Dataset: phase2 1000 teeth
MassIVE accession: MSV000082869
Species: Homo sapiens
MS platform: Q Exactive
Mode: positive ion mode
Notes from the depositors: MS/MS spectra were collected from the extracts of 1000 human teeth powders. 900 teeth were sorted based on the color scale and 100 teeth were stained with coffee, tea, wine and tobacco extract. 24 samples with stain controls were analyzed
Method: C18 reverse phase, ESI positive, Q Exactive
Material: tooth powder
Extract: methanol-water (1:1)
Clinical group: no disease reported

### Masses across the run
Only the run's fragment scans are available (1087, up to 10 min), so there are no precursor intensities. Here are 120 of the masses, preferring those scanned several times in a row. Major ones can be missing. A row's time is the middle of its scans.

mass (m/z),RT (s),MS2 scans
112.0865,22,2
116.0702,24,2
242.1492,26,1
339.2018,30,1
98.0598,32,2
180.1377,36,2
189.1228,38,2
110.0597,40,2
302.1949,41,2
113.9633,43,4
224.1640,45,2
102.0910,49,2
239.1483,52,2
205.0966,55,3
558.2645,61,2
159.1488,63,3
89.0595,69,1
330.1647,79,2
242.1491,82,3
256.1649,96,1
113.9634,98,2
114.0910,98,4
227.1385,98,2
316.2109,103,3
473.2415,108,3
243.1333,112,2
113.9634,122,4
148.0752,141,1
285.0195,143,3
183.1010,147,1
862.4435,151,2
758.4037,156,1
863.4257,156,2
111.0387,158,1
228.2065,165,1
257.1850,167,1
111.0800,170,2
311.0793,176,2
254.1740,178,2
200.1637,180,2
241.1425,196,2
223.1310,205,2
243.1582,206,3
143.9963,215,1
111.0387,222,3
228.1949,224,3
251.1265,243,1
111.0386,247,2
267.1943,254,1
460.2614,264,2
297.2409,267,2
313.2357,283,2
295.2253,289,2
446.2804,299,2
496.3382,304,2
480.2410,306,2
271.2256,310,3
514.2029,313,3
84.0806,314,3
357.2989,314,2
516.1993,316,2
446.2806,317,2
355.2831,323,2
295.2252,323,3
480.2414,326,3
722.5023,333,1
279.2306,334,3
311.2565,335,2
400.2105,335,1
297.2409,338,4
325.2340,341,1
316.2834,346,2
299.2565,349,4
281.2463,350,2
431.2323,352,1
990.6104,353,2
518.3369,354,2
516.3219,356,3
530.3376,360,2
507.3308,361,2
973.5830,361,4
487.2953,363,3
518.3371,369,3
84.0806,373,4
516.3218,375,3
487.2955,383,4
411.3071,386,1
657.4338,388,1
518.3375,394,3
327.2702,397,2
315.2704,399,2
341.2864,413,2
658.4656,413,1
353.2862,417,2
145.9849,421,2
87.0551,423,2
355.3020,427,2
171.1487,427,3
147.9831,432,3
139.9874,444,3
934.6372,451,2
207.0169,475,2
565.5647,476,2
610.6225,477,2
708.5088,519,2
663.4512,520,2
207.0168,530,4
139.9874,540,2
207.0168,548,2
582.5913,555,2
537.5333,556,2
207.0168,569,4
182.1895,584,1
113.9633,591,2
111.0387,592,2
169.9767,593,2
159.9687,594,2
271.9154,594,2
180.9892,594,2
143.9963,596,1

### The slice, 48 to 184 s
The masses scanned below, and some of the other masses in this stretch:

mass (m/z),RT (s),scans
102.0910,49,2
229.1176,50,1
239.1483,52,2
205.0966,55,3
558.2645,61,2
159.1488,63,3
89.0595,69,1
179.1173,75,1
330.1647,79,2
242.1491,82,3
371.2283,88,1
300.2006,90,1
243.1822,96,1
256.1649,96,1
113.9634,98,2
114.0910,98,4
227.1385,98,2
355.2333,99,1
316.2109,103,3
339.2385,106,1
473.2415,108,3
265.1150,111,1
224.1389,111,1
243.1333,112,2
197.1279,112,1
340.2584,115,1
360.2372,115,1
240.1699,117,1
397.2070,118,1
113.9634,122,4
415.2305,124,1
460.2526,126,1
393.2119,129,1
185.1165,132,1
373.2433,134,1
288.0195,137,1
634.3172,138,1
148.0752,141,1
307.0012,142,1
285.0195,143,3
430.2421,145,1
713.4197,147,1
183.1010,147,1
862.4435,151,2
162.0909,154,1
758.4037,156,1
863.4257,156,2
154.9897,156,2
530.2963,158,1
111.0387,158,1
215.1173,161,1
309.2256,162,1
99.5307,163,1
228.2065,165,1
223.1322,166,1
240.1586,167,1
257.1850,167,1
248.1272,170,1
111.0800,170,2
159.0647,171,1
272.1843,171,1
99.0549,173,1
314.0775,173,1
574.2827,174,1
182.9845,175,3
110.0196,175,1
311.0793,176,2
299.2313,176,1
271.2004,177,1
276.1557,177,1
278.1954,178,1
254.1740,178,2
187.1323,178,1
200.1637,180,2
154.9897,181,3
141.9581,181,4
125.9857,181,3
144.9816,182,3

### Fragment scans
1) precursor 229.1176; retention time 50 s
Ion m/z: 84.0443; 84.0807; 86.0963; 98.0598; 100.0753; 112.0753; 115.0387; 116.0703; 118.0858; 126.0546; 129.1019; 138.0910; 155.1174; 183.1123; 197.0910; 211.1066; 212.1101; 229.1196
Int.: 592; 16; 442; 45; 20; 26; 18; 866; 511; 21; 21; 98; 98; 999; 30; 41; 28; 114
Formula C10H16N2O4, ion [M+H]+. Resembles Pyroglutamylvaline (N(C(=O)C1CCC(=O)N1)C(C(=O)O)C(C)C) but not peak for peak; possibly an isomer. Belongs to Organic acids and derivatives / Carboxylic acids and derivatives.
Fragment ions:
- 84.0443 = C4H6NO+ loss of C6H11NO3
- 86.0963 = C5H12N+ loss of C5H5NO4
- 100.0753 = C5H10NO+ loss of C5H7NO3
- 116.0703 = C5H10NO2+ loss of C5H7NO2
- 118.0858 = C5H12NO2+ loss of C5H5NO2
- 138.0910 = C8H12NO+ loss of C2H5NO3
- 155.1174 = C8H15N2O+ loss of C2H2O3
- 183.1123 = C9H15N2O2+ loss of CH2O2
- 211.1066 = C10H15N2O3+ loss of H2O
- 229.1196 = C10H17N2O4+ precursor

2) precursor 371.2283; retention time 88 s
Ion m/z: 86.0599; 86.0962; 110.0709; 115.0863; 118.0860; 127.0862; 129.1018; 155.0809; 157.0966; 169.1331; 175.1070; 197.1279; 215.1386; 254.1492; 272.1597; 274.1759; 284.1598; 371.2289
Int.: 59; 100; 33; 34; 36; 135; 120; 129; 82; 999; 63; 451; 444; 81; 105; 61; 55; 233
C17H31N4O5+; most likely C17H30N4O5 as [M+H]+. No structure assigned.
Fragment ions:
- 86.0599 = C4H8NO+
- 86.0962 = C5H12N+
- 127.0862 = C6H11N2O+
- 129.1018 = C6H13N2O+
- 155.0809 = C7H11N2O2+
- 157.0966 = C7H13N2O2+
- 169.1331 = C9H17N2O+
- 175.1070 = C7H15N2O3+ loss of C10H16N2O2
- 197.1279 = C10H17N2O2+ loss of C7H14N2O3
- 215.1386 = C10H19N2O3+ loss of C7H12N2O2
- 254.1492 = C12H20N3O3+ loss of C5H11NO2
- 272.1597 = C12H22N3O4+ loss of C5H9NO
- 274.1759 = C12H24N3O4+ loss of C5H7NO
- 284.1598 = C13H22N3O4+ loss of C4H9NO
- 371.2289 = C17H31N4O5+ precursor

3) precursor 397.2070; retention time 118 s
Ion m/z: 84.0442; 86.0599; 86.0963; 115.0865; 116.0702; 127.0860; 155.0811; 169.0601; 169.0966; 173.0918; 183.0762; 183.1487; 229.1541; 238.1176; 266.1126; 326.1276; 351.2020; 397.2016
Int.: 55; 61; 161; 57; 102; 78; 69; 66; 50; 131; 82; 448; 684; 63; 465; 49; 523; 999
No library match. Candidate ion formulas, none certain: C18H29N4O6+, score 0.57. The first would be C18H28N4O6 as [M+H]+. If C18H29N4O6+: fragments: 351.2020 C17H27N4O4+, 266.1126 C12H16N3O4+, 238.1176 C11H16N3O3+, 229.1541 C11H21N2O3+, 183.1487 C10H19N2O+, 183.0762 C8H11N2O3+, 173.0918 C7H13N2O3+, 169.0966 C8H13N2O2+, 169.0601 C7H9N2O3+, 155.0811 C7H11N2O2+, 127.0860 C6H11N2O+, 116.0702 C5H10NO2+, 115.0865 C5H11N2O+, 86.0963 C5H12N+, 86.0599 C4H8NO+, 84.0442 C4H6NO+. Precursor loses CH2O2 to 351.2020.

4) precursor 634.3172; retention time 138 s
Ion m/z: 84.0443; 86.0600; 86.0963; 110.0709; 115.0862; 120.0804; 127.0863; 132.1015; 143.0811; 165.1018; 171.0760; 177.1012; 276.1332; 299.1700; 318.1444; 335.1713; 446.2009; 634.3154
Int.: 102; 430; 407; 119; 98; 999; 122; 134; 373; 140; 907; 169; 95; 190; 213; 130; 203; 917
C29H44N7O9+; most likely C29H43N7O9 as [M+H]+. No structure assigned. Class: Polypeptides.
Fragment ions:
- 84.0443 = C4H6NO+
- 86.0600 = C4H8NO+
- 86.0963 = C5H12N+
- 110.0709 = C5H8N3+
- 115.0862 = C5H11N2O+
- 120.0804 = C8H10N+
- 127.0863 = C6H11N2O+
- 132.1015 = C6H14NO2+
- 143.0811 = C6H11N2O2+
- 165.1018 = C9H13N2O+
- 171.0760 = C7H11N2O3+
- 177.1012 = C10H13N2O+
- 276.1332 = C14H18N3O3+
- 335.1713 = C16H23N4O4+
- 446.2009 = C21H28N5O6+ loss of C8H16N2O3
- 634.3154 = C29H44N7O9+ precursor

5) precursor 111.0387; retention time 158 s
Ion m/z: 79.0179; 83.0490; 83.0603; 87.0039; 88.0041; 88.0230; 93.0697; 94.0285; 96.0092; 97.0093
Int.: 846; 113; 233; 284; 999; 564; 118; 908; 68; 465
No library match. No confident formula.

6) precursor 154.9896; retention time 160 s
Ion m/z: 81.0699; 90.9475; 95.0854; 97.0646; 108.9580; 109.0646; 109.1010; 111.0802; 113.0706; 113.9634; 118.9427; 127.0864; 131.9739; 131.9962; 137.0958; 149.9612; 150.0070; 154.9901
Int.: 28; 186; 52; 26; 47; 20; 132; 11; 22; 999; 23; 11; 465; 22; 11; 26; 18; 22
Reads as iron adduct ion (FeC4H7N2O+).

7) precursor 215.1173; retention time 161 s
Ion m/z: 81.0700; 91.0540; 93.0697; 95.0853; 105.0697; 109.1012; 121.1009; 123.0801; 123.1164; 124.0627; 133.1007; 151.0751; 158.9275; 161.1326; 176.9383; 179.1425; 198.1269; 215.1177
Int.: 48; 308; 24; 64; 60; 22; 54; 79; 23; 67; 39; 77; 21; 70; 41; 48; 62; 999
C13H15N2O+; most likely C13H14N2O as [M+H]+. No structure assigned.
Fragment ions:
- 81.0700 = C6H9+ loss of C7H6N2O
- 91.0540 = C7H7+ loss of C6H8N2O
- 93.0697 = C7H9+ loss of C6H6N2O
- 95.0853 = C7H11+ loss of C6H4N2O
- 105.0697 = C8H9+ loss of C5H6N2O
- 121.1009 = C9H13+ loss of C4H2N2O
- 123.0801 = C8H11O+ loss of C5H4N2
- 124.0627 = C6H8N2O+•
- 133.1007 = C10H13+ loss of C3H2N2O
- 215.1177 = C13H15N2O+ precursor

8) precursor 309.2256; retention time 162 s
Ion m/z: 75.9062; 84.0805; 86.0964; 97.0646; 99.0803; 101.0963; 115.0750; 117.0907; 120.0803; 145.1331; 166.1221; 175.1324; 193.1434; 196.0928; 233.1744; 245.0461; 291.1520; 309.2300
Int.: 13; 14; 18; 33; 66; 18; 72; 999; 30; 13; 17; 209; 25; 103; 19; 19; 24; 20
[M+H]+ of C15H32O6; a weak lead is PPG (5), CC(O)COC(C)COC(C)COC(C)COC(C)CO or something close to it. Class: Organooxygen compounds.
Fragment ions:
- 99.0803 = C6H11O+
- 115.0750 = C6H11O2+
- 117.0907 = C6H13O2+ loss of C9H20O4
- 175.1324 = C9H19O3+ loss of C6H14O3
- 309.2300 = C15H33O6+ precursor
Candidates for C15H32O6 [M+H]+, with the chance of each:
- PPG (5), CC(O)COC(C)COC(C)COC(C)COC(C)CO, p=20%
- OCCCOCCCOCCCOCCCOCCCO, p=10%
- CC(O)COCC(C)OC(C)COCC(C)OC(C)CO, p=8%
- CC(O)COC(C)COCC(C)OCC(C)OCC(C)O, p=5%
- CC(O)COCC(C)OCC(C)OCC(C)OCC(C)O (in silico), p=3%
- not listed, p=54%

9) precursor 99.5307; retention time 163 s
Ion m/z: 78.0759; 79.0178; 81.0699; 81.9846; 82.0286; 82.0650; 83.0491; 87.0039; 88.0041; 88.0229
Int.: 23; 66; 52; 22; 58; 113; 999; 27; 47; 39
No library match. No confident formula.

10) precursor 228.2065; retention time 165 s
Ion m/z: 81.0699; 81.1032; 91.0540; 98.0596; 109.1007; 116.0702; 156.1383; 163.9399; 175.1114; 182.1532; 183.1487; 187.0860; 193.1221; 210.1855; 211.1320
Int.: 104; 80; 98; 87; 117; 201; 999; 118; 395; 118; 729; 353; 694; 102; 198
C12H26N3O+; most likely C12H25N3O as [M+H]+. No structure assigned. This scan alone may not settle the call.
Fragment ions:
- 81.0699 = C6H9+ loss of C6H17N3O
- 91.0540 = C7H7+
- 98.0596 = C5H8NO+ loss of C7H18N2
- 109.1007 = C8H13+ loss of C4H13N3O
- 156.1383 = C9H18NO+ loss of C3H8N2
- 182.1532 = C11H20NO+ loss of CH6N2
- 183.1487 = C10H19N2O+ loss of C2H7N

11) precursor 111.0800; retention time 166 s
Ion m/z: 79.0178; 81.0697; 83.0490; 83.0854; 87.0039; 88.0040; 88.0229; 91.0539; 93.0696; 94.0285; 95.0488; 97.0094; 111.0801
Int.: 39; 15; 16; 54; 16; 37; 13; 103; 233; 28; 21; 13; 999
Ion formula C7H11O+; adduct and structure open.
Fragment ions:
- 81.0697 = C6H9+ loss of CH2O
- 83.0490 = C5H7O+ loss of C2H4
- 83.0854 = C6H11+ loss of CO
- 93.0696 = C7H9+ loss of H2O
- 95.0488 = C6H7O+ loss of CH4
- 111.0801 = C7H11O+ precursor

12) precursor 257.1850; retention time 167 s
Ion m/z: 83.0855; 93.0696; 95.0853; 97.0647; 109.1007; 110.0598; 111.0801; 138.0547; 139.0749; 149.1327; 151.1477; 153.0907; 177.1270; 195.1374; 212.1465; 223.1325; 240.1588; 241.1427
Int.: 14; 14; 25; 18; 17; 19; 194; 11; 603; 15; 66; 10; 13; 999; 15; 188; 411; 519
C13H25N2O3+; most likely C13H21NO3 as [M+NH4]+. No structure assigned.
Fragment ions:
- 111.0801 = C7H11O+ loss of C6H14N2O2
- 139.0749 = C8H11O2+ loss of C5H14N2O
- 151.1477 = C11H19+ loss of C2H6N2O3
- 195.1374 = C12H19O2+ loss of CH6N2O
- 240.1588 = C13H22NO3+ loss of NH3

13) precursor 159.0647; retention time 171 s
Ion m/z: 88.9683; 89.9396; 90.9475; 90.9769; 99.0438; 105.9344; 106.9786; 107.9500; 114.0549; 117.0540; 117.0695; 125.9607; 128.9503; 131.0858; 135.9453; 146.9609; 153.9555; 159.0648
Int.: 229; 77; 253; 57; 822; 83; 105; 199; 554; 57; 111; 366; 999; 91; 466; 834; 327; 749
Ion formula C7H11O4+; adduct and structure open. This scan alone may not settle the call. Some main peaks are unassigned, so the spectrum may be mixed.

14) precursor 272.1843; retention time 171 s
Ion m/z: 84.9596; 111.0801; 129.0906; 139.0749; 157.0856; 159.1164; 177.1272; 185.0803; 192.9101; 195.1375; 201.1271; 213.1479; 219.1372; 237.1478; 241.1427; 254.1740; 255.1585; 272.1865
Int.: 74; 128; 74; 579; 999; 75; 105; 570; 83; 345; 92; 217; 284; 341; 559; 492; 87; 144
Ion formula C14H26NO4+; adduct and structure open.
Fragment ions:
- 111.0801 = C7H11O+ loss of C7H15NO3
- 129.0906 = C7H13O2+ loss of C7H13NO2
- 139.0749 = C8H11O2+ loss of C6H15NO2
- 157.0856 = C8H13O3+ loss of C6H13NO
- 159.1164 = C12H15+
- 177.1272 = C12H17O+
- 185.0803 = C9H13O4+ loss of C5H13N
- 195.1375 = C12H19O2+ loss of C2H7NO2
- 201.1271 = C14H17O+
- 213.1479 = C12H21O3+ loss of C2H5NO
- 219.1372 = C14H19O2+ loss of 2 H2O + NH3
- 237.1478 = C14H21O3+ loss of H2O + NH3
- 241.1427 = C13H21O4+ loss of CH5N
- 254.1740 = C14H24NO3+ loss of H2O
- 255.1585 = C14H23O4+ loss of NH3
- 272.1865 = C14H26NO4+ precursor

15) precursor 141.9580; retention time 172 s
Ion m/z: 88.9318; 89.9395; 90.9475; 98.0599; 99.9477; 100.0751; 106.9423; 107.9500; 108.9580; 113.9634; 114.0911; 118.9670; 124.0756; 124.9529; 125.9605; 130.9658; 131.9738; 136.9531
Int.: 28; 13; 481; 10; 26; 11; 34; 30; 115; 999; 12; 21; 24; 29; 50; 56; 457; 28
Likely inorganic or metal-containing ion.

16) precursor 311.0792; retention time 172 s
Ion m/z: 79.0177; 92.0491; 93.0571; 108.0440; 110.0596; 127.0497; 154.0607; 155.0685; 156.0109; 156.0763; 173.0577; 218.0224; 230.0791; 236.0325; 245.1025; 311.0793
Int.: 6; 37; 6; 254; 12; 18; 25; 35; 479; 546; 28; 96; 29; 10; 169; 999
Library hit: Sulfadimethoxine; C12H14N4O4S; [M+H]+; c1(S(=O)(=O)Nc2cc(OC)nc(OC)n2)ccc(N)cc1. Stereochemistry is not determined. Class: Benzenoids / Benzene and substituted derivatives.
Fragment ions:
- 92.0491 = C6H6N+ (piece *c1ccc(N)cc1)
- 108.0440 = C6H6NO+
- 110.0596 = C6H8NO+
- 127.0497 = C5H7N2O2+ loss of C7H8N2O2S
- 154.0607 = C6H8N3O2+ (piece *Nc1cc(OC)nc(OC)n1)
- 156.0109 = C6H6NO2S+ (piece *S(=O)(=O)c1ccc(N)cc1)
- 156.0763 = C6H10N3O2+ (piece *Nc1cc(OC)nc(OC)n1)
- 218.0224 = C6H8N3O4S+ (piece *S(=O)(=O)Nc1cc(OC)nc(OC)n1)
- 245.1025 = C12H13N4O2+ loss of H2O2S
- 311.0793 = C12H15N4O4S+ precursor

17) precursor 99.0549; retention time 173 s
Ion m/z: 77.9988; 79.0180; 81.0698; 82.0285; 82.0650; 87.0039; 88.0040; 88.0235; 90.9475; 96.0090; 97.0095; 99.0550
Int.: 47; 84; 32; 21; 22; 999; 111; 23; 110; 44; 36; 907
Ion formula C4H7N2O+; adduct and structure open. This scan alone may not settle the call.

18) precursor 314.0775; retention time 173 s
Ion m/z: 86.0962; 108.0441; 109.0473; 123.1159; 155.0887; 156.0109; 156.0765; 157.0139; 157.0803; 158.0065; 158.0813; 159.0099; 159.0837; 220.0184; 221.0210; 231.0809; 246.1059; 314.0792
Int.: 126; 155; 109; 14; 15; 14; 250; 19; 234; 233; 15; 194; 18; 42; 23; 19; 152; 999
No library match. No confident formula. Fragments with one fitting formula: 123.1159 C9H15+, 86.0962 C5H12N+. Commonly read as 86.0962 (leucine or isoleucine immonium), though other structures fit.

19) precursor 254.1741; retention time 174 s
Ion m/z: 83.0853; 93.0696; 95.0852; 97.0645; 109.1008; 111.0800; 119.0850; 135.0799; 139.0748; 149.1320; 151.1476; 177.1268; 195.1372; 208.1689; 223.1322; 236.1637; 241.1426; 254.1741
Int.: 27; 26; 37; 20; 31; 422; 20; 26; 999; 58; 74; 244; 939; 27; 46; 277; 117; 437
Ion formula C14H24NO3+; adduct and structure open.
Fragment ions:
- 111.0800 = C7H11O+ loss of C7H13NO2
- 139.0748 = C8H11O2+ loss of C6H13NO
- 149.1320 = C11H17+ loss of C3H7NO3
- 151.1476 = C11H19+ loss of C3H5NO3
- 177.1268 = C12H17O+ loss of C2H7NO2
- 195.1372 = C12H19O2+ loss of C2H5NO
- 223.1322 = C13H19O3+ loss of CH5N
- 236.1637 = C14H22NO2+ loss of H2O
- 254.1741 = C14H24NO3+ precursor

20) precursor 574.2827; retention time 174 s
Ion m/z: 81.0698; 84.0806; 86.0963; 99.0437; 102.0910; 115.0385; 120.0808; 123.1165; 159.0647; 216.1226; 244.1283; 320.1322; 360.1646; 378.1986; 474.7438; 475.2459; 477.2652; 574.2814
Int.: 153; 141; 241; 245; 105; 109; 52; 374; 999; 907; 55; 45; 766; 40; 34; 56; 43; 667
Best ion formula, uncertain: C27H44NO12+.
Fragment ions:
- 81.0698 = C6H9+
- 84.0806 = C5H10N+
- 86.0963 = C5H12N+
- 99.0437 = C5H7O2+
- 102.0910 = C5H12NO+
- 115.0385 = C5H7O3+
- 120.0808 = C8H10N+
- 123.1165 = C9H15+
- 159.0647 = C7H11O4+
- 216.1226 = C10H18NO4+
- 320.1322 = C13H22NO8+
- 360.1646 = C16H26NO8+
- 574.2814 = C27H44NO12+ precursor

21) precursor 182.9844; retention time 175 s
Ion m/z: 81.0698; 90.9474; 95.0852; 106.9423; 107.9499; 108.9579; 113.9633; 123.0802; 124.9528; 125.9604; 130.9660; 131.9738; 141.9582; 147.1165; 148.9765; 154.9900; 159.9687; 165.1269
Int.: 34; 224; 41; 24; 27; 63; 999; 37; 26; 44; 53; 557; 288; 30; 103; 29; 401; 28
Likely inorganic or metal-containing ion.

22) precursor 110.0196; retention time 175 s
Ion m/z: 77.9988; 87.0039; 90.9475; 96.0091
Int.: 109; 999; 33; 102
Likely inorganic or metal-containing ion.

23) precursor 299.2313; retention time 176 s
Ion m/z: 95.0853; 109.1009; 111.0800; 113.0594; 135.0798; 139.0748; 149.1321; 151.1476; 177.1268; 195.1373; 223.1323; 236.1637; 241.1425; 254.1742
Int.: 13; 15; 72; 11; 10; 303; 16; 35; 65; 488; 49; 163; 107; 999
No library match. Candidate ion formulas, none certain: C16H31N2O3+, score 0.86. The first would be C16H30N2O3 as [M+H]+. If C16H31N2O3+: assigned ions: 254.1742 C14H24NO3+, 236.1637 C14H22NO2+, 195.1373 C12H19O2+, 139.0748 C8H11O2+, 111.0800 C7H11O+. Precursor loses C2H7N to 254.1742.

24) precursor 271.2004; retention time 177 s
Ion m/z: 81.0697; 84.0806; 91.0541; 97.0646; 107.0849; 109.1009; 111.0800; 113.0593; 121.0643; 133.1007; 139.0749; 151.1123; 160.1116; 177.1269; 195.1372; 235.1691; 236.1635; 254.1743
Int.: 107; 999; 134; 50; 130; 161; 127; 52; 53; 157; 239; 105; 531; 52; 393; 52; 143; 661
Ion formula C14H27N2O3+; adduct and structure open.
Fragment ions:
- 81.0697 = C6H9+ loss of C8H18N2O3
- 84.0806 = C5H10N+ loss of C9H17NO3
- 91.0541 = C7H7+
- 97.0646 = C6H9O+ loss of C8H18N2O2
- 107.0849 = C8H11+ loss of C6H16N2O3
- 109.1009 = C8H13+ loss of C6H14N2O3
- 111.0800 = C7H11O+ loss of C7H16N2O2
- 113.0593 = C6H9O2+ loss of C8H18N2O
- 121.0643 = C8H9O+
- 133.1007 = C10H13+
- 139.0749 = C8H11O2+ loss of C6H16N2O
- 151.1123 = C10H15O+ loss of C4H12N2O2
- 160.1116 = C11H14N+
- 177.1269 = C12H17O+
- 195.1372 = C12H19O2+ loss of C2H8N2O
- 236.1635 = C14H22NO2+ loss of H2O + NH3
- 254.1743 = C14H24NO3+ loss of NH3

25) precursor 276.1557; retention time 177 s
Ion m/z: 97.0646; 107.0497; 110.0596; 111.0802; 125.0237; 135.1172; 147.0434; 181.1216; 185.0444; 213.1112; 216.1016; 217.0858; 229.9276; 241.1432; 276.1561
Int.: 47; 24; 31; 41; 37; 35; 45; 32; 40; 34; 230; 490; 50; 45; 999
Ion formula C14H23NNaO3+; adduct and structure open. This ion alone may not settle the call.

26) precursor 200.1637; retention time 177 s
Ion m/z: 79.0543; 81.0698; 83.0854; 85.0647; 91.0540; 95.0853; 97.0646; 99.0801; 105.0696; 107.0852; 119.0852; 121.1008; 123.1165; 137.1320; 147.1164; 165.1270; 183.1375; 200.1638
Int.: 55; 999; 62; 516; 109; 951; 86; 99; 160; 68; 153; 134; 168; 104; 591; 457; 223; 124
Ion formula C11H22NO2+; adduct and structure open.
Fragment ions:
- 79.0543 = C6H7+
- 81.0698 = C6H9+ loss of C5H13NO2
- 83.0854 = C6H11+ loss of C5H11NO2
- 85.0647 = C5H9O+ loss of C6H13NO
- 91.0540 = C7H7+
- 95.0853 = C7H11+ loss of C4H11NO2
- 97.0646 = C6H9O+ loss of C5H13NO
- 99.0801 = C6H11O+ loss of C5H11NO
- 105.0696 = C8H9+
- 107.0852 = C8H11+
- 119.0852 = C9H11+
- 121.1008 = C9H13+
- 123.1165 = C9H15+ loss of C2H7NO2
- 137.1320 = C10H17+ loss of CH5NO2
- 147.1164 = C11H15+ loss of 2 H2O + NH3
- 165.1270 = C11H17O+ loss of H2O + NH3
- 183.1375 = C11H19O2+ loss of NH3
- 200.1638 = C11H22NO2+ precursor

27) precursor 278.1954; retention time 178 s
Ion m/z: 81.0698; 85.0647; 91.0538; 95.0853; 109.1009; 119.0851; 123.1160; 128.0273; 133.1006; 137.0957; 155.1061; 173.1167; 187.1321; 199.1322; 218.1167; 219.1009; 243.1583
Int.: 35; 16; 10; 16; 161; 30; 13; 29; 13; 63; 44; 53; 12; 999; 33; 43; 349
Ion formula C13H28NO5+; adduct and structure open. Class: Fatty Acyls.
Fragment ions:
- 109.1009 = C8H13+
- 137.0957 = C9H13O+
- 173.1167 = C9H17O3+ loss of C4H11NO2
- 199.1322 = C11H19O3+
- 243.1583 = C13H23O4+ loss of H2O + NH3

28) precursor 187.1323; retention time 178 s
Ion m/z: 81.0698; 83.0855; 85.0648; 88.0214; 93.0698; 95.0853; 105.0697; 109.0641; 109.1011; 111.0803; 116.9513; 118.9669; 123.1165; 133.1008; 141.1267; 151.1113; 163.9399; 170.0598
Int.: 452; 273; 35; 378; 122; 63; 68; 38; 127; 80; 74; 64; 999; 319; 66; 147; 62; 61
C10H19O3+; most likely C10H18O3 as [M+H]+. No structure assigned.
Fragment ions:
- 81.0698 = C6H9+ loss of C4H10O3
- 83.0855 = C6H11+ loss of C4H8O3
- 93.0698 = C7H9+
- 95.0853 = C7H11+ loss of C3H8O3
- 105.0697 = C8H9+
- 109.1011 = C8H13+ loss of C2H6O3
- 111.0803 = C7H11O+ loss of C3H8O2
- 123.1165 = C9H15+ loss of CH2O2 + H2O
- 133.1008 = C10H13+ loss of 3 H2O
- 141.1267 = C9H17O+ loss of CH2O2
- 151.1113 = C10H15O+ loss of 2 H2O

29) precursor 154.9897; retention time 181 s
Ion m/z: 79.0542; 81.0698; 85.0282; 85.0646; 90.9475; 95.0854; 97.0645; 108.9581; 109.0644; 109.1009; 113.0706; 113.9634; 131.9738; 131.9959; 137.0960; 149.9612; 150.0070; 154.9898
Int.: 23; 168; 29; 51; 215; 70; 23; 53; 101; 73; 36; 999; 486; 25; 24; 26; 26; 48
Reads as iron adduct ion (FeC4H7N2O+).

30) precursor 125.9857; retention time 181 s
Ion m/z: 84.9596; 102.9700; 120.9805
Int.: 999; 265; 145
Reads as calcium adduct ion (CaC3H4NO2+).

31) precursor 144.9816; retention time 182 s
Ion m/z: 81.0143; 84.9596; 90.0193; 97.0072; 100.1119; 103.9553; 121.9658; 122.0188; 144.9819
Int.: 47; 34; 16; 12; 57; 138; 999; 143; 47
Likely inorganic or metal-containing ion.

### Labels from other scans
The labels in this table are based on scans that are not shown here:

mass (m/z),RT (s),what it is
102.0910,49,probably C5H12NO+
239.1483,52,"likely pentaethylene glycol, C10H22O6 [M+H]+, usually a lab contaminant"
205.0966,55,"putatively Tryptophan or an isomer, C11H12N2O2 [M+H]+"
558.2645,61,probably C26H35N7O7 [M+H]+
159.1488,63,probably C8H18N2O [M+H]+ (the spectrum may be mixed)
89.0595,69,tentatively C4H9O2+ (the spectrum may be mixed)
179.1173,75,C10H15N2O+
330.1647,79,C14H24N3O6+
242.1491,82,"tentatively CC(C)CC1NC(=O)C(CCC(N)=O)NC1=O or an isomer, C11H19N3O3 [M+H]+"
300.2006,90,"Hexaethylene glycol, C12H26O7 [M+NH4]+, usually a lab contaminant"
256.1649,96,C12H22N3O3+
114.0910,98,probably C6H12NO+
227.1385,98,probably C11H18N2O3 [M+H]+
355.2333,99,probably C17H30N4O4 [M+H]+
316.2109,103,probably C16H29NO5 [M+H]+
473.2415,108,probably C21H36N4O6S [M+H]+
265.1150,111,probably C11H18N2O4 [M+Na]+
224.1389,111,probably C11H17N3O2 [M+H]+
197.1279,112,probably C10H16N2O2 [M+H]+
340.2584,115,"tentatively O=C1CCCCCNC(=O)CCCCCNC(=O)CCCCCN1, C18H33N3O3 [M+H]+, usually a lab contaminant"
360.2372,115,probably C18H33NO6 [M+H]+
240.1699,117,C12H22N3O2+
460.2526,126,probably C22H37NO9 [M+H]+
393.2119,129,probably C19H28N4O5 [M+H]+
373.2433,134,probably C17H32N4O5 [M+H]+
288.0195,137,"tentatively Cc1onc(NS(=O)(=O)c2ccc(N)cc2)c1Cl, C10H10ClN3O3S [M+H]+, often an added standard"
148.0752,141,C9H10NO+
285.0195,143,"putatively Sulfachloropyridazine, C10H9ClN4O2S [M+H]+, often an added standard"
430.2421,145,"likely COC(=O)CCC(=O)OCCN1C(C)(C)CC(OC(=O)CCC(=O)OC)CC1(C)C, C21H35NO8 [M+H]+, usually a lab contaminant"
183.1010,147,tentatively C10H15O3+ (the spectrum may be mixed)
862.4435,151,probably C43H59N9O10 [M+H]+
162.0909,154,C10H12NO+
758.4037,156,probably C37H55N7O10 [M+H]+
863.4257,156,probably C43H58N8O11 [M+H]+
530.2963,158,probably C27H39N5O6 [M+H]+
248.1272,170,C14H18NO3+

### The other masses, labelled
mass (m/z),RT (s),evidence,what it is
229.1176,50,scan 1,"tentatively Pyroglutamylvaline or an isomer, C10H16N2O4 [M+H]+"
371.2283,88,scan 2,probably C17H30N4O5 [M+H]+
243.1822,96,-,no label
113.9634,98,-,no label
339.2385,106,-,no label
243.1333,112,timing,probably [M+H]+ of the molecule that gives 265.1150 (C11H18N2O4)
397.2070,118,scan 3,no label
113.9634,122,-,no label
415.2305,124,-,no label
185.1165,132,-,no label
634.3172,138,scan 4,probably C29H43N7O9 [M+H]+
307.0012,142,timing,"probably [M+Na]+ of the molecule that gives 285.0195 (putatively Sulfachloropyridazine), often an added standard"
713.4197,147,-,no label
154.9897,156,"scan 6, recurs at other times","probably an iron adduct ion (perhaps background, or a peak's tail)"
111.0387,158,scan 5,no label
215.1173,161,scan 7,probably C13H14N2O [M+H]+
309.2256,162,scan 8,"tentatively PPG (5) or an isomer, C15H32O6 [M+H]+, usually a lab contaminant"
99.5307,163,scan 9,no label
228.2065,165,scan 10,probably C12H25N3O [M+H]+
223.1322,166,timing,probably [M+H-NH3]+ of the molecule that gives 257.1850 (C13H21NO3)
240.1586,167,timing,probably [M+H]+ of the molecule that gives 257.1850 (C13H21NO3)
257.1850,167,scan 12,probably C13H21NO3 [M+NH4]+
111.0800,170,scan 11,C7H11O+
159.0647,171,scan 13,probably C7H11O4+ (the spectrum may be mixed)
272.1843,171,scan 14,C14H26NO4+
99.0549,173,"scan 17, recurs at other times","probably C4H7N2O+ (perhaps background, or a peak's tail)"
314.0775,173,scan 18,no label
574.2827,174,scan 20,tentatively C27H44NO12+
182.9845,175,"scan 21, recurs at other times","probably an inorganic or metal-containing ion (perhaps background, or a peak's tail)"
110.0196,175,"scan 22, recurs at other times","probably an inorganic or metal-containing ion (perhaps background, or a peak's tail)"
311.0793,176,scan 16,"putatively Sulfadimethoxine, C12H14N4O4S [M+H]+, often an added standard"
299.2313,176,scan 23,no label
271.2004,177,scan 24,C14H27N2O3+
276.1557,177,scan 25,probably C14H23NNaO3+
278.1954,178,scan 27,C13H28NO5+
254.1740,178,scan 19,C14H24NO3+
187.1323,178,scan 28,probably C10H18O3 [M+H]+
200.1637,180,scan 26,C11H22NO2+
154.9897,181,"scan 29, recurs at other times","probably an iron adduct ion (perhaps background, or a peak's tail)"
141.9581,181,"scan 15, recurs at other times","probably an inorganic or metal-containing ion (perhaps background, or a peak's tail)"
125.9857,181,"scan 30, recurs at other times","probably a calcium adduct ion (perhaps background, or a peak's tail)"
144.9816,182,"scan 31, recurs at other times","probably an inorganic or metal-containing ion (perhaps background, or a peak's tail)"

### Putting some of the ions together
- At 111 s, 2 masses probably come from one molecule, C11H18N2O4: 265.1150 [M+Na]+ and 243.1333 [M+H]+.
- At 143 s, 2 masses probably come from one molecule, putatively Sulfachloropyridazine (C10H9ClN4O2S), often an added standard: 285.0195 [M+H]+ and 307.0012 [M+Na]+.
- At 167 s, 3 masses probably come from one molecule, C13H21NO3: 257.1850 [M+NH4]+, 240.1586 [M+H]+ and 223.1322 [M+H-NH3]+.